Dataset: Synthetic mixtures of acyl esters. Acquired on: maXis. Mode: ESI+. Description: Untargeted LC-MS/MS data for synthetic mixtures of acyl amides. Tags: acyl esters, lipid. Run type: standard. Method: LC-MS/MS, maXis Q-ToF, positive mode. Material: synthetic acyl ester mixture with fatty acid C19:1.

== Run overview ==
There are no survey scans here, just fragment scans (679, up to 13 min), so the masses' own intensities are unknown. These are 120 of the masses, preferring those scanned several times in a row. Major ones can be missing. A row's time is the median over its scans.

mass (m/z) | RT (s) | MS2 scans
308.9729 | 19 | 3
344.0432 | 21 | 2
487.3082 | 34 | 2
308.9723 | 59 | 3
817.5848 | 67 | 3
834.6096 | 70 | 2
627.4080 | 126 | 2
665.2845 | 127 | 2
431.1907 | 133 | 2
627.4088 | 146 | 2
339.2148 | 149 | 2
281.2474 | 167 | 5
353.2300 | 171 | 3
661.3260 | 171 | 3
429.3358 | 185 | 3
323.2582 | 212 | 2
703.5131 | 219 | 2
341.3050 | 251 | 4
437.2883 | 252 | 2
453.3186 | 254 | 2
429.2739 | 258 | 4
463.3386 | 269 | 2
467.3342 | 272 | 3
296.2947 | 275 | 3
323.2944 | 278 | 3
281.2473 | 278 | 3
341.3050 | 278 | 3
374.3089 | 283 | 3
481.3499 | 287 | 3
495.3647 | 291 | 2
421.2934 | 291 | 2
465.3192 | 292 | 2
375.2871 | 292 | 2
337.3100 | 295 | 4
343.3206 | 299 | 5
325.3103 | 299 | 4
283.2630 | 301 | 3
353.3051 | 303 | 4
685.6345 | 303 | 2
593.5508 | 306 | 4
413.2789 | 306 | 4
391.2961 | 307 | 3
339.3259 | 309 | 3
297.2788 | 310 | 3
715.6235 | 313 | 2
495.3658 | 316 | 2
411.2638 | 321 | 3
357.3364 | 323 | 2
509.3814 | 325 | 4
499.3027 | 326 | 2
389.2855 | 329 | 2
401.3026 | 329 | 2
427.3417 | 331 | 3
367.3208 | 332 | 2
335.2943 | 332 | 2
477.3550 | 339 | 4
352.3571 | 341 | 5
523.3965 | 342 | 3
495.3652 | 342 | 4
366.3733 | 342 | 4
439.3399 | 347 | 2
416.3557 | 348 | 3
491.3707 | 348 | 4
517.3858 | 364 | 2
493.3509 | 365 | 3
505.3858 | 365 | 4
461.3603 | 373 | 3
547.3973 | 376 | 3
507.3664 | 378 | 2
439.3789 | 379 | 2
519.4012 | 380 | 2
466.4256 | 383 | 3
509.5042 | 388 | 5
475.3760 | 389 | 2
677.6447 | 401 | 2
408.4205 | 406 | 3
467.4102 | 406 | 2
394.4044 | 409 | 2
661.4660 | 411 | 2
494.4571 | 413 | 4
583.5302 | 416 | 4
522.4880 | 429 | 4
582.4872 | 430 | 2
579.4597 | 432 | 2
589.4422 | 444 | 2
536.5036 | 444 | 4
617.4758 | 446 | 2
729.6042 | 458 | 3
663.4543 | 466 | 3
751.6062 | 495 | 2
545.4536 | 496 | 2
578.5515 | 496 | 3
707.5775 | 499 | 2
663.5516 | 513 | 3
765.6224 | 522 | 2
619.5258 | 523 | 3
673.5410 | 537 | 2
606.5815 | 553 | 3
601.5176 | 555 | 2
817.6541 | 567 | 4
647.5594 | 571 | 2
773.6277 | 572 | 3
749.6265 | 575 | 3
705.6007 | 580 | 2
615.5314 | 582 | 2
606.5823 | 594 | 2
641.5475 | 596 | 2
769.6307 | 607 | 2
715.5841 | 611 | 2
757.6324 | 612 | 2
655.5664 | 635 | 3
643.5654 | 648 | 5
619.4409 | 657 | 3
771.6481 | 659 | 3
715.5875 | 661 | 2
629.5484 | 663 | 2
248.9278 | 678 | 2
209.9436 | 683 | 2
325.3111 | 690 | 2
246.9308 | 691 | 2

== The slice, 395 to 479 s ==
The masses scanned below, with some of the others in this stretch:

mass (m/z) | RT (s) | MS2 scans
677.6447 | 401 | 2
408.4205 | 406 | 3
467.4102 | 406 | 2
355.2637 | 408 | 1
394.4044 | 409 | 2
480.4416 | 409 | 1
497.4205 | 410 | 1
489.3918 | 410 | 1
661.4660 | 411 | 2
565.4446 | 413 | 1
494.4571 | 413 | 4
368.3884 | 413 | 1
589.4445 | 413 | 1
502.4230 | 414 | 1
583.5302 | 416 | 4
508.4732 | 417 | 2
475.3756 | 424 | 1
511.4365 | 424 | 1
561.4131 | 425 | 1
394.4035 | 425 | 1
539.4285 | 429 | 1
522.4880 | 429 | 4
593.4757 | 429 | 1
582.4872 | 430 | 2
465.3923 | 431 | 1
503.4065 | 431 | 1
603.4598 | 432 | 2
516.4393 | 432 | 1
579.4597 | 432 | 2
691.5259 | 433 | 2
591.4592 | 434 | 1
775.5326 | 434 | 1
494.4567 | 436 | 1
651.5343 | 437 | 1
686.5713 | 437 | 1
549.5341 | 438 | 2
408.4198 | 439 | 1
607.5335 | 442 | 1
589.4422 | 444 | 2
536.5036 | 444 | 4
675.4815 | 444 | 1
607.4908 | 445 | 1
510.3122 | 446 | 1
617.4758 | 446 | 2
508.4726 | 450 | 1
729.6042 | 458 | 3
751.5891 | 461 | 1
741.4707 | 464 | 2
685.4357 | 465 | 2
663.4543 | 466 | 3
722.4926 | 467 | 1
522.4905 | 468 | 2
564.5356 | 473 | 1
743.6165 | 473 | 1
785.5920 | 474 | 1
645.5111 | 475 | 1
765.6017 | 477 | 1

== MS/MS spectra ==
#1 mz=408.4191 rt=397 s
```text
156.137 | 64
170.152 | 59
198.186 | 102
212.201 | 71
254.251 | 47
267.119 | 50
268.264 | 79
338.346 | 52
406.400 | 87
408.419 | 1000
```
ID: [M+H]+ of C27H53NO; a weak lead is N-pentyldocos-11-enamide, CCCCCCCCCCC=CCCCCCCCCCC(=O)NCCCCC or something close to it.

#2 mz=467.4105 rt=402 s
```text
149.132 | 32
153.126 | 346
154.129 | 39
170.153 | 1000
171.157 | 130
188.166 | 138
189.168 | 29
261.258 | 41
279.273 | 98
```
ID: Tentative composition C29H55O4+. Some main peaks are unassigned, so the spectrum may be mixed.

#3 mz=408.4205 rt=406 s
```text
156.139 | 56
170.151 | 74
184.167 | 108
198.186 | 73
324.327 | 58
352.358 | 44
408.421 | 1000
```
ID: Tentative composition C27H54NO+. This scan alone may not settle the call.

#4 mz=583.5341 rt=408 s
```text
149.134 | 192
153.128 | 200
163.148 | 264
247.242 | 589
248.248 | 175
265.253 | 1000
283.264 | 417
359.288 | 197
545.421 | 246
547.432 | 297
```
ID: Fragments with one fitting formula: 163.148 C12H19+. Formula: undetermined. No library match.

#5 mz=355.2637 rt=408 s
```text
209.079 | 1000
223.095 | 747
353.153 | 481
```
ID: Tentative composition C24H35O2+. May be an in-source fragment.

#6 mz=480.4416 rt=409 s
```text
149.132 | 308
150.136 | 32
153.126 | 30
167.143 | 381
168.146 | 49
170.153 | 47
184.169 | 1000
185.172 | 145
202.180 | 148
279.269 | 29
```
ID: Tentatively the lipid Cer 30:2;O2 (C30H57NO3, [M+H]+).
Peak formulas, by exact mass: 167.143 = C11H19O+; 184.169 = C11H22NO+; 202.180 = C11H24NO2+

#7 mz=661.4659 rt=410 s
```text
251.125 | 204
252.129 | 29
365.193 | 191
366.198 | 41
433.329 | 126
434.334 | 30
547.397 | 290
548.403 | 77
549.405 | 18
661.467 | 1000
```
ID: Ion C37H66NaO8+, likely [M+Na]+ of C37H66O8; structure open. Likely class: Fatty Acyls.
Peak formulas, by exact mass: 251.125 = C12H20NaO4+; 365.193 = C18H30NaO6+; 661.467 = C37H66NaO8+ (precursor)

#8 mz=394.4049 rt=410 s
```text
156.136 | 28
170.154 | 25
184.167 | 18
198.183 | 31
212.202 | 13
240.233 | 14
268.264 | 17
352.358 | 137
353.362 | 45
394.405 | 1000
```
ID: Ion formula C26H52NO+; adduct and structure open. This scan alone may not settle the call.
Peak formulas, by exact mass: 170.154 = C10H20NO+; 268.264 = C17H34NO+ (C9H18 lost); 352.358 = C23H46NO+ (C3H6 lost); 394.405 = C26H52NO+ (precursor)

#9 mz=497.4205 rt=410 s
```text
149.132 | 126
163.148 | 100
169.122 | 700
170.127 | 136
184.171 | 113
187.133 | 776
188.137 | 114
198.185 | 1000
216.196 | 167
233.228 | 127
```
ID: Tentative composition C30H57O5+.

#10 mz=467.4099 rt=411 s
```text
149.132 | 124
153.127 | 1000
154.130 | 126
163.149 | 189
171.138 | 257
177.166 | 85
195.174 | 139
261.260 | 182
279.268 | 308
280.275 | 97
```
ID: C29H54O4, seen as [M+H]+: FA 19:1 ester of 3-hydroxydecanoic acid. Compound class: fatty acid ester.
Peak formulas, by exact mass: 153.127 = C10H17O+; 171.138 = C10H19O2+; 195.174 = C13H23O+; 279.268 = C19H35O+ (C10H20O3 lost)

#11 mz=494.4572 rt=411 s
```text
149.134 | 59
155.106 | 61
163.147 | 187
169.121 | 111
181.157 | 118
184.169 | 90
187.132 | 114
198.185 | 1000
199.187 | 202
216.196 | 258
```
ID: Ion C31H60NO3+, likely [M+H]+ of C31H59NO3; structure open. Likely class: Fatty Acyls.
Peak formulas, by exact mass: 155.106 = C9H15O2+; 163.147 = C12H19+; 184.169 = C11H22NO+; 187.132 = C10H19O3+; 198.185 = C12H24NO+; 216.196 = C12H26NO2+

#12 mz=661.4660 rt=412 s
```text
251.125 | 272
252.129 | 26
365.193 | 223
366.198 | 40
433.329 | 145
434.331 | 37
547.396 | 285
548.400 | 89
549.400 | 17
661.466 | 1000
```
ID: Ion C37H66NaO8+, likely [M+Na]+ of C37H66O8; structure open. Likely class: Fatty Acyls.
Peak formulas, by exact mass: 251.125 = C12H20NaO4+; 365.193 = C18H30NaO6+; 661.466 = C37H66NaO8+ (precursor)

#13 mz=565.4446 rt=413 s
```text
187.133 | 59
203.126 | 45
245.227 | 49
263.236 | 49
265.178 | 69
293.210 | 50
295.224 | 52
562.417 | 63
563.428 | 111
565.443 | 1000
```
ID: Formula: undetermined. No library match.

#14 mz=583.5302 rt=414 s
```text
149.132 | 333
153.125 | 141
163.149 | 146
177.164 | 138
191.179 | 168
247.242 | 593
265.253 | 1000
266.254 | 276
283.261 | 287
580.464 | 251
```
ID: Ion C36H71O5+, likely [M+H]+ of C36H70O5; structure open. Likely class: Fatty Acyls. This scan alone may not settle the call.
Peak formulas, by exact mass: 163.149 = C12H19+; 177.164 = C13H21+; 191.179 = C14H23+; 247.242 = C18H31+; 265.253 = C18H33O+
Possible structures for C36H70O5 [M+H]+ (probability): 12-(12-hydroxyoctadecanoyloxy)octadecanoic acid, CCCCCCC(O)CCCCCCCCCCC(=O)OC(CCCCCC)CCCCCCCCCCC(=O)O, p=22%; 2-(12-hydroxyoctadecanoyloxy)octadecanoic acid, CCCCCCCCCCCCCCCCC(OC(=O)CCCCCCCCCCC(O)CCCCCC)C(=O)O, p=6%; 12-(7-hydroxyoctadecanoyloxy)octadecanoic acid, CCCCCCCCCCCC(O)CCCCCC(=O)OC(CCCCCC)CCCCCCCCCCC(=O)O, p=5%; 2-(18-hydroxyoctadecanoyloxy)octadecanoic acid, CCCCCCCCCCCCCCCCC(OC(=O)CCCCCCCCCCCCCCCCCO)C(=O)O, p=3%; not listed, p=64%

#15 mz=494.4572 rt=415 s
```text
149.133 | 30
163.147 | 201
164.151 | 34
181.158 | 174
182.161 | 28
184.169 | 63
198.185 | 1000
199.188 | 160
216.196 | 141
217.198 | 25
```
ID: Tentative composition C31H60NO3+. Likely class: Fatty Acyls.
Peak formulas, by exact mass: 181.158 = C12H21O+; 184.169 = C11H22NO+; 198.185 = C12H24NO+; 216.196 = C12H26NO2+

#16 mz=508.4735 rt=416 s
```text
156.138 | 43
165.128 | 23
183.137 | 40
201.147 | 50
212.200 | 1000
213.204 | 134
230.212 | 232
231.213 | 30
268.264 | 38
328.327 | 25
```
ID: Tentative composition C32H62NO3+.
Peak formulas, by exact mass: 156.138 = C9H18NO+; 183.137 = C11H19O2+; 201.147 = C11H21O3+; 212.200 = C13H26NO+; 230.212 = C13H28NO2+

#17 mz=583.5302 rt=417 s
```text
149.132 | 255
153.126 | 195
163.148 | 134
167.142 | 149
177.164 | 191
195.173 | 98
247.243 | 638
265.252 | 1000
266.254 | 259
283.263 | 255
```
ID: Ion C36H71O5+, likely [M+H]+ of C36H70O5; structure open. Likely class: Fatty Acyls. This scan alone may not settle the call.
Peak formulas, by exact mass: 153.126 = C10H17O+; 163.148 = C12H19+; 167.142 = C11H19O+; 177.164 = C13H21+; 247.243 = C18H31+; 265.252 = C18H33O+; 283.263 = C18H35O2+
Possible structures for C36H70O5 [M+H]+ (probability): 12-(12-hydroxyoctadecanoyloxy)octadecanoic acid, CCCCCCC(O)CCCCCCCCCCC(=O)OC(CCCCCC)CCCCCCCCCCC(=O)O, p=22%; 2-(12-hydroxyoctadecanoyloxy)octadecanoic acid, CCCCCCCCCCCCCCCCC(OC(=O)CCCCCCCCCCC(O)CCCCCC)C(=O)O, p=6%; 12-(7-hydroxyoctadecanoyloxy)octadecanoic acid, CCCCCCCCCCCC(O)CCCCCC(=O)OC(CCCCCC)CCCCCCCCCCC(=O)O, p=5%; 2-(18-hydroxyoctadecanoyloxy)octadecanoic acid, CCCCCCCCCCCCCCCCC(OC(=O)CCCCCCCCCCCCCCCCCO)C(=O)O, p=3%; not listed, p=64%

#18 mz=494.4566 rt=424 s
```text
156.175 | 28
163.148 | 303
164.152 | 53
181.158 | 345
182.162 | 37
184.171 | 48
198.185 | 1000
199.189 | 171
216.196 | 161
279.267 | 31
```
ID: Tentative composition C31H60NO3+. Likely class: Fatty Acyls.
Peak formulas, by exact mass: 163.148 = C12H19+; 181.158 = C12H21O+; 198.185 = C12H24NO+; 216.196 = C12H26NO2+

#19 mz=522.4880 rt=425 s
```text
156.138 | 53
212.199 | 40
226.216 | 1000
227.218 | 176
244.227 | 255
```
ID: Tentative composition C33H64NO3+.
Peak formulas, by exact mass: 156.138 = C9H18NO+; 226.216 = C14H28NO+; 244.227 = C14H30NO2+

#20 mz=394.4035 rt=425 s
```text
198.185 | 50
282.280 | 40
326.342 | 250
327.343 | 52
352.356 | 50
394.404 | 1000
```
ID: Tentative composition C26H52NO+.
Peak formulas, by exact mass: 198.185 = C12H24NO+ (C14H28 lost); 282.280 = C18H36NO+ (C8H16 lost); 326.342 = C21H44NO+ (C5H8 lost); 352.356 = C23H46NO+ (C3H6 lost); 394.404 = C26H52NO+ (precursor)
Possible structures for C26H51NO [M+H]+ (probability): N-octyloctadec-9-enamide, CCCCCCCCC=CCCCCCCCC(=O)NCCCCCCCC, p=26%; not listed, p=74%

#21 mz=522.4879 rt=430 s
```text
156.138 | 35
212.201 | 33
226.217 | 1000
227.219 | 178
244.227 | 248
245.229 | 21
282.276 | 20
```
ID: Tentative composition C33H64NO3+.
Peak formulas, by exact mass: 226.217 = C14H28NO+; 244.227 = C14H30NO2+

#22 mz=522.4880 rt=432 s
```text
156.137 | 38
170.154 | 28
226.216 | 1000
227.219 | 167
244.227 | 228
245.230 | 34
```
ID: Tentative composition C33H64NO3+.
Peak formulas, by exact mass: 226.216 = C14H28NO+; 244.227 = C14H30NO2+

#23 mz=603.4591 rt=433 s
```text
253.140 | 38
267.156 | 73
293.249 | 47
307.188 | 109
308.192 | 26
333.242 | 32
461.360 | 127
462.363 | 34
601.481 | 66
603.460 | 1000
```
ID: Formula: undetermined. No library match.

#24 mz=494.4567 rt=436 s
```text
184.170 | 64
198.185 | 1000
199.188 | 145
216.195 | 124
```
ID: Tentative composition C31H60NO3+. Likely class: Fatty Acyls.
Peak formulas, by exact mass: 184.170 = C11H22NO+; 198.185 = C12H24NO+; 216.195 = C12H26NO2+

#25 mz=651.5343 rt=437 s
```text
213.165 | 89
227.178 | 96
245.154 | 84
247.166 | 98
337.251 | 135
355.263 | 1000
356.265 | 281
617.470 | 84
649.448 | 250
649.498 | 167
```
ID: Tentative composition C43H71O4+.
Peak formulas, by exact mass: 227.178 = C17H23+; 337.251 = C24H33O+; 355.263 = C24H35O2+

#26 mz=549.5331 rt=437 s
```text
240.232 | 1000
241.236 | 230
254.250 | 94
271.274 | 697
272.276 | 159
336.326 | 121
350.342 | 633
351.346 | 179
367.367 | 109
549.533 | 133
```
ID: Tentative formulas, best first: C35H69N2O2+, score 0.15. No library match.

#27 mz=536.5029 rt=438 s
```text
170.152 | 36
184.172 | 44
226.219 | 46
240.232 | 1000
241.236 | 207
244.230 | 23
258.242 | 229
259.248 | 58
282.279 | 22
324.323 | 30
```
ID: Tentative formulas, best first: C34H66NO3+, score 0.48. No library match.

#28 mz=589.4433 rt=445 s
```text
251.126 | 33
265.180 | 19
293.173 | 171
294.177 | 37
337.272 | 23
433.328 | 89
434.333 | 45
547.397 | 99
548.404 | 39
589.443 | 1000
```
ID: Ion C34H62NaO6+, likely [M+Na]+ of C34H62O6; structure open. This scan alone may not settle the call.
Peak formulas, by exact mass: 251.126 = C14H19O4+; 265.180 = C16H25O3+; 293.173 = C17H25O4+; 337.272 = C21H37O3+; 433.328 = C25H46NaO4+ (C9H16O2 lost); 547.397 = C31H56NaO6+ (C3H6 lost); 589.443 = C34H62NaO6+ (precursor)

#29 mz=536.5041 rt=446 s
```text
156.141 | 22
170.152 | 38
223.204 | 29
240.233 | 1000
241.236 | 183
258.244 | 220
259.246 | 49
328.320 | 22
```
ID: Tentative formulas, best first: C34H66NO3+, score 0.66. Top candidate: [M+H]+ of C34H65NO3. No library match.

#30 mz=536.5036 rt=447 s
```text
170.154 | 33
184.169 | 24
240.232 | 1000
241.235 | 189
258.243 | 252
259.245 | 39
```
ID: Tentative formulas, best first: C34H66NO3+, score 0.88. Top candidate: [M+H]+ of C34H65NO3. If C34H66NO3+: peaks explained: 258.243 C15H32NO2+, 240.232 C15H30NO+. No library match.

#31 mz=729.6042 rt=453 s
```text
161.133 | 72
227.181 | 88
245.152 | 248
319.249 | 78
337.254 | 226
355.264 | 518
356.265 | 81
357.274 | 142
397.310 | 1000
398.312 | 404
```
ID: [M+H]+ of C46H80O6: CCCCCCCCC=CCCCCCCCCCCCC(=O)OC1CCC2(C)C(C1)CC(O)C1C2CC(O)C2(C)C(C(C)CCC(=O)O)CCC12, or an isomer much like it. Likely class: Steroids and steroid derivatives.
Peak formulas, by exact mass: 245.152 = C16H21O2+; 355.264 = C24H35O2+; 397.310 = C27H41O2+
Possible structures for C46H80O6 [M+H]+ (probability): CCCCCCCCC=CCCCCCCCCCCCC(=O)OC1CCC2(C)C(C1)CC(O)C1C2CC(O)C2(C)C(C(C)CCC(=O)O)CCC12, p=13%; not listed, p=87%

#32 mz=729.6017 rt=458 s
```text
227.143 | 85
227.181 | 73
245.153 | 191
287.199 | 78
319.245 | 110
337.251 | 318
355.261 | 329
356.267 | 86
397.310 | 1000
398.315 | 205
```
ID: [M+H]+ of C46H80O6: CCCCCCCCC=CCCCCCCCCCCCC(=O)OC1CCC2(C)C(C1)CC(O)C1C2CC(O)C2(C)C(C(C)CCC(=O)O)CCC12, or an isomer much like it. Likely class: Steroids and steroid derivatives.
Peak formulas, by exact mass: 227.143 = C16H19O+; 245.153 = C16H21O2+; 287.199 = C19H27O2+; 337.251 = C24H33O+; 355.261 = C24H35O2+; 397.310 = C27H41O2+
Possible structures for C46H80O6 [M+H]+ (probability): CCCCCCCCC=CCCCCCCCCCCCC(=O)OC1CCC2(C)C(C1)CC(O)C1C2CC(O)C2(C)C(C(C)CCC(=O)O)CCC12, p=13%; not listed, p=87%

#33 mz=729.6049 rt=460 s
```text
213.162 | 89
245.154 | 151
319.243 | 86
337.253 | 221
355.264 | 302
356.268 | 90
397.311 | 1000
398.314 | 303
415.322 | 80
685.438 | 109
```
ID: [M+H]+ of C46H80O6: CCCCCCCCC=CCCCCCCCCCCCC(=O)OC1CCC2(C)C(C1)CC(O)C1C2CC(O)C2(C)C(C(C)CCC(=O)O)CCC12, or an isomer much like it. Likely class: Steroids and steroid derivatives.
Peak formulas, by exact mass: 245.154 = C16H21O2+; 319.243 = C24H31+; 337.253 = C24H33O+; 355.264 = C24H35O2+; 397.311 = C27H41O2+; 415.322 = C27H43O3+
Possible structures for C46H80O6 [M+H]+ (probability): CCCCCCCCC=CCCCCCCCCCCCC(=O)OC1CCC2(C)C(C1)CC(O)C1C2CC(O)C2(C)C(C(C)CCC(=O)O)CCC12, p=13%; not listed, p=87%

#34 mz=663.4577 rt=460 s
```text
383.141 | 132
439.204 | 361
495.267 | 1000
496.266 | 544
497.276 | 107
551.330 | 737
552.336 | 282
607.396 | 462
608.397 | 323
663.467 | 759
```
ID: Putatively Tris(2,4-di-tert-butylphenyl)phosphate (C42H63O4P, [M+H]+): CC(C)(C)c1ccc(OP(=O)(Oc2ccc(C(C)(C)C)cc2C(C)(C)C)Oc2ccc(C(C)(C)C)cc2C(C)(C)C)c(C(C)(C)C)c1. Compound class: Organic acids and derivatives / Organic phosphoric acids and derivatives.
Peak formulas, by exact mass: 383.141 = C22H24O4P+; 439.204 = C26H32O4P+; 495.267 = C30H40O4P+ (C12H24 lost); 551.330 = C34H48O4P+ (C8H16 lost); 552.336 = C34H49O4P+•; 608.397 = C38H57O4P+•

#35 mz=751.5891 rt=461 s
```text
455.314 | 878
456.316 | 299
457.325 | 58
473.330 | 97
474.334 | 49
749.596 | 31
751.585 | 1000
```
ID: Comes out with scan 31, and together they fit one molecule, C46H80O6, as [M+H]+ there and [M+Na]+ here. [M+Na]+ of C46H80O6; probably CCCCCCCCC=CCCCCCCCCCCCC(=O)OC1CCC2(C)C(C1)CC(O)C1C2CC(O)C2(C)C(C(C)CCC(=O)O)CCC12 or a near isomer. Likely class: Steroids and steroid derivatives. This ion alone may not settle the call.

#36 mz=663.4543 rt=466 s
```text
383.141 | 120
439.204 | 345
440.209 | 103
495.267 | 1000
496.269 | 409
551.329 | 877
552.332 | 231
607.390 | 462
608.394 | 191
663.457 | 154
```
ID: Neutral formula C42H63O4P ([M+H]+); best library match Tris(2,4-di-tert-butylphenyl)phosphate, SMILES CC(C)(C)c1ccc(OP(=O)(Oc2ccc(C(C)(C)C)cc2C(C)(C)C)Oc2ccc(C(C)(C)C)cc2C(C)(C)C)c(C(C)(C)C)c1. Belongs to Organic phosphoric acids and derivatives.
Peak formulas, by exact mass: 383.141 = C22H24O4P+; 439.204 = C26H32O4P+; 495.267 = C30H40O4P+ (C12H24 lost); 551.329 = C34H48O4P+ (C8H16 lost); 607.390 = C38H56O4P+ (C4H8 lost); 663.457 = C42H64O4P+ (precursor)

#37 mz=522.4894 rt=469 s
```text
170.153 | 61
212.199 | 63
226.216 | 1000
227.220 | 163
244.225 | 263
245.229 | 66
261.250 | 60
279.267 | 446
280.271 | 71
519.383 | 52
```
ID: Tentative composition C33H64NO3+.
Peak formulas, by exact mass: 170.153 = C10H20NO+; 226.216 = C14H28NO+; 279.267 = C19H35O+

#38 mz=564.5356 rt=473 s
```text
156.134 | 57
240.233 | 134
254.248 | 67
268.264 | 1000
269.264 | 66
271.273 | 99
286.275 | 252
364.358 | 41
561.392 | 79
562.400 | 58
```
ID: Ion formula C36H70NO3+; adduct and structure open. Likely class: Sphingolipids.
Peak formulas, by exact mass: 254.248 = C16H32NO+; 268.264 = C17H34NO+; 286.275 = C17H36NO2+; 364.358 = C24H46NO+

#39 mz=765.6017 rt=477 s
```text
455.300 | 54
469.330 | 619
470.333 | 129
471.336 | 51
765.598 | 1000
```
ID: Tentative composition C47H82NaO6+. This ion alone may not settle the call.
Peak formulas, by exact mass: 469.330 = C30H45O4+; 765.598 = C47H82NaO6+ (precursor)

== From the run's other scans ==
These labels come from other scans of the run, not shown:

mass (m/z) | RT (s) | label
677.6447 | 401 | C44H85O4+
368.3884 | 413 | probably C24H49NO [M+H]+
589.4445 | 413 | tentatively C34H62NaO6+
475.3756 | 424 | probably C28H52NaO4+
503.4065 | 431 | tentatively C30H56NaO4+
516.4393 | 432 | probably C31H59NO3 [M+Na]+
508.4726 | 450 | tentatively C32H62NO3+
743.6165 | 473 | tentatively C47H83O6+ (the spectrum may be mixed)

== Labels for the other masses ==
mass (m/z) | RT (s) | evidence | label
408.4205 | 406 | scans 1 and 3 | tentatively N-pentyldocos-11-enamide or an isomer, C27H53NO [M+H]+, usually a lab contaminant
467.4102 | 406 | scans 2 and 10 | putatively FA 19:1 ester of 3-hydroxydecanoic acid, C29H54O4 [M+H]+
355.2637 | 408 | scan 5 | tentatively C24H35O2+
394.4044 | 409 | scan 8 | probably C26H52NO+
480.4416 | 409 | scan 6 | tentatively Cer 30:2;O2, C30H57NO3 [M+H]+
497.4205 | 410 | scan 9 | tentatively C30H57O5+
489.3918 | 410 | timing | probably [M+Na]+ of the molecule that gives 467.4102 (putatively FA 19:1 ester of 3-hydroxydecanoic acid)
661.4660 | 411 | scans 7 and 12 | probably C37H66O8 [M+Na]+
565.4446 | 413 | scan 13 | not assigned
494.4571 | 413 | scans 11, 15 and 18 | probably C31H59NO3 [M+H]+
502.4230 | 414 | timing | probably [M+Na]+ of the molecule that gives 480.4416 (tentatively Cer 30:2;O2)
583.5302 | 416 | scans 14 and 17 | probably C36H70O5 [M+H]+
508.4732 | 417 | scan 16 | tentatively C32H62NO3+
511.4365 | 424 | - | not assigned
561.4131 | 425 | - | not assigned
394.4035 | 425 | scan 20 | tentatively C26H52NO+
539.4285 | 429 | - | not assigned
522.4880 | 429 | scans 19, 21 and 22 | tentatively C33H64NO3+
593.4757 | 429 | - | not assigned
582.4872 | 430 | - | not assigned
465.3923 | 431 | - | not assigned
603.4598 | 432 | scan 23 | not assigned
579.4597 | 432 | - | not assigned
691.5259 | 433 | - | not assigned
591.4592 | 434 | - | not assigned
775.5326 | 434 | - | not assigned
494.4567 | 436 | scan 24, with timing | probably [M+H]+ of the molecule that gives 516.4393 (C31H59NO3)
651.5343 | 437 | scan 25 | tentatively C43H71O4+
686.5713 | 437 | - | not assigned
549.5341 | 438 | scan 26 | not assigned
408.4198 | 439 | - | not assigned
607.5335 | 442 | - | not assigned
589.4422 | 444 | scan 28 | probably C34H62O6 [M+Na]+
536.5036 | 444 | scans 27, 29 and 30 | not assigned
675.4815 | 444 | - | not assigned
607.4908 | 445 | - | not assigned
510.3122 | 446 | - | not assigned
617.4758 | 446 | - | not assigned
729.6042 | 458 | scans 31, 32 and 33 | CCCCCCCCC=CCCCCCCCCCCCC(=O)OC1CCC2(C)C(C1)CC(O)C1C2CC(O)C2(C)C(C(C)CCC(=O)O)CCC12 or an isomer, C46H80O6 [M+H]+
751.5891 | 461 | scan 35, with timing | probably [M+Na]+ of the molecule that gives 729.6042 (C46H80O6)
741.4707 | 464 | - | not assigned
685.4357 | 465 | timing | probably [M+Na]+ of the molecule that gives 663.4543 (putatively Tris(2,4-di-tert-butylphenyl)phosphate), usually a lab contaminant
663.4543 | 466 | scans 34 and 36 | putatively Tris(2,4-di-tert-butylphenyl)phosphate, C42H63O4P [M+H]+, usually a lab contaminant
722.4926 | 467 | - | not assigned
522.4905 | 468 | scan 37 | tentatively C33H64NO3+
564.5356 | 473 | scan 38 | C36H70NO3+
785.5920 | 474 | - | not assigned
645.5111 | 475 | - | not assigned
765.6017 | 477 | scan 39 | tentatively C47H82NaO6+

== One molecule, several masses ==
- At 406 s, 2 masses probably come from one molecule, putatively FA 19:1 ester of 3-hydroxydecanoic acid (C29H54O4): 467.4102 [M+H]+ and 489.3918 [M+Na]+.
- At 409 s, 2 masses probably come from one molecule, tentatively Cer 30:2;O2 (C30H57NO3): 480.4416 [M+H]+ and 502.4230 [M+Na]+.
- At 432 s, 2 masses probably come from one molecule, C31H59NO3: 516.4393 [M+Na]+ and 494.4567 [M+H]+.
- At 458 s, 2 masses probably come from one molecule, CCCCCCCCC=CCCCCCCCCCCCC(=O)OC1CCC2(C)C(C1)CC(O)C1C2CC(O)C2(C)C(C(C)CCC(=O)O)CCC12 or an isomer (C46H80O6): 729.6042 [M+H]+ and 751.5891 [M+Na]+.
- At 466 s, 2 masses probably come from one molecule, putatively Tris(2,4-di-tert-butylphenyl)phosphate (C42H63O4P), usually a lab contaminant: 663.4543 [M+H]+ and 685.4357 [M+Na]+.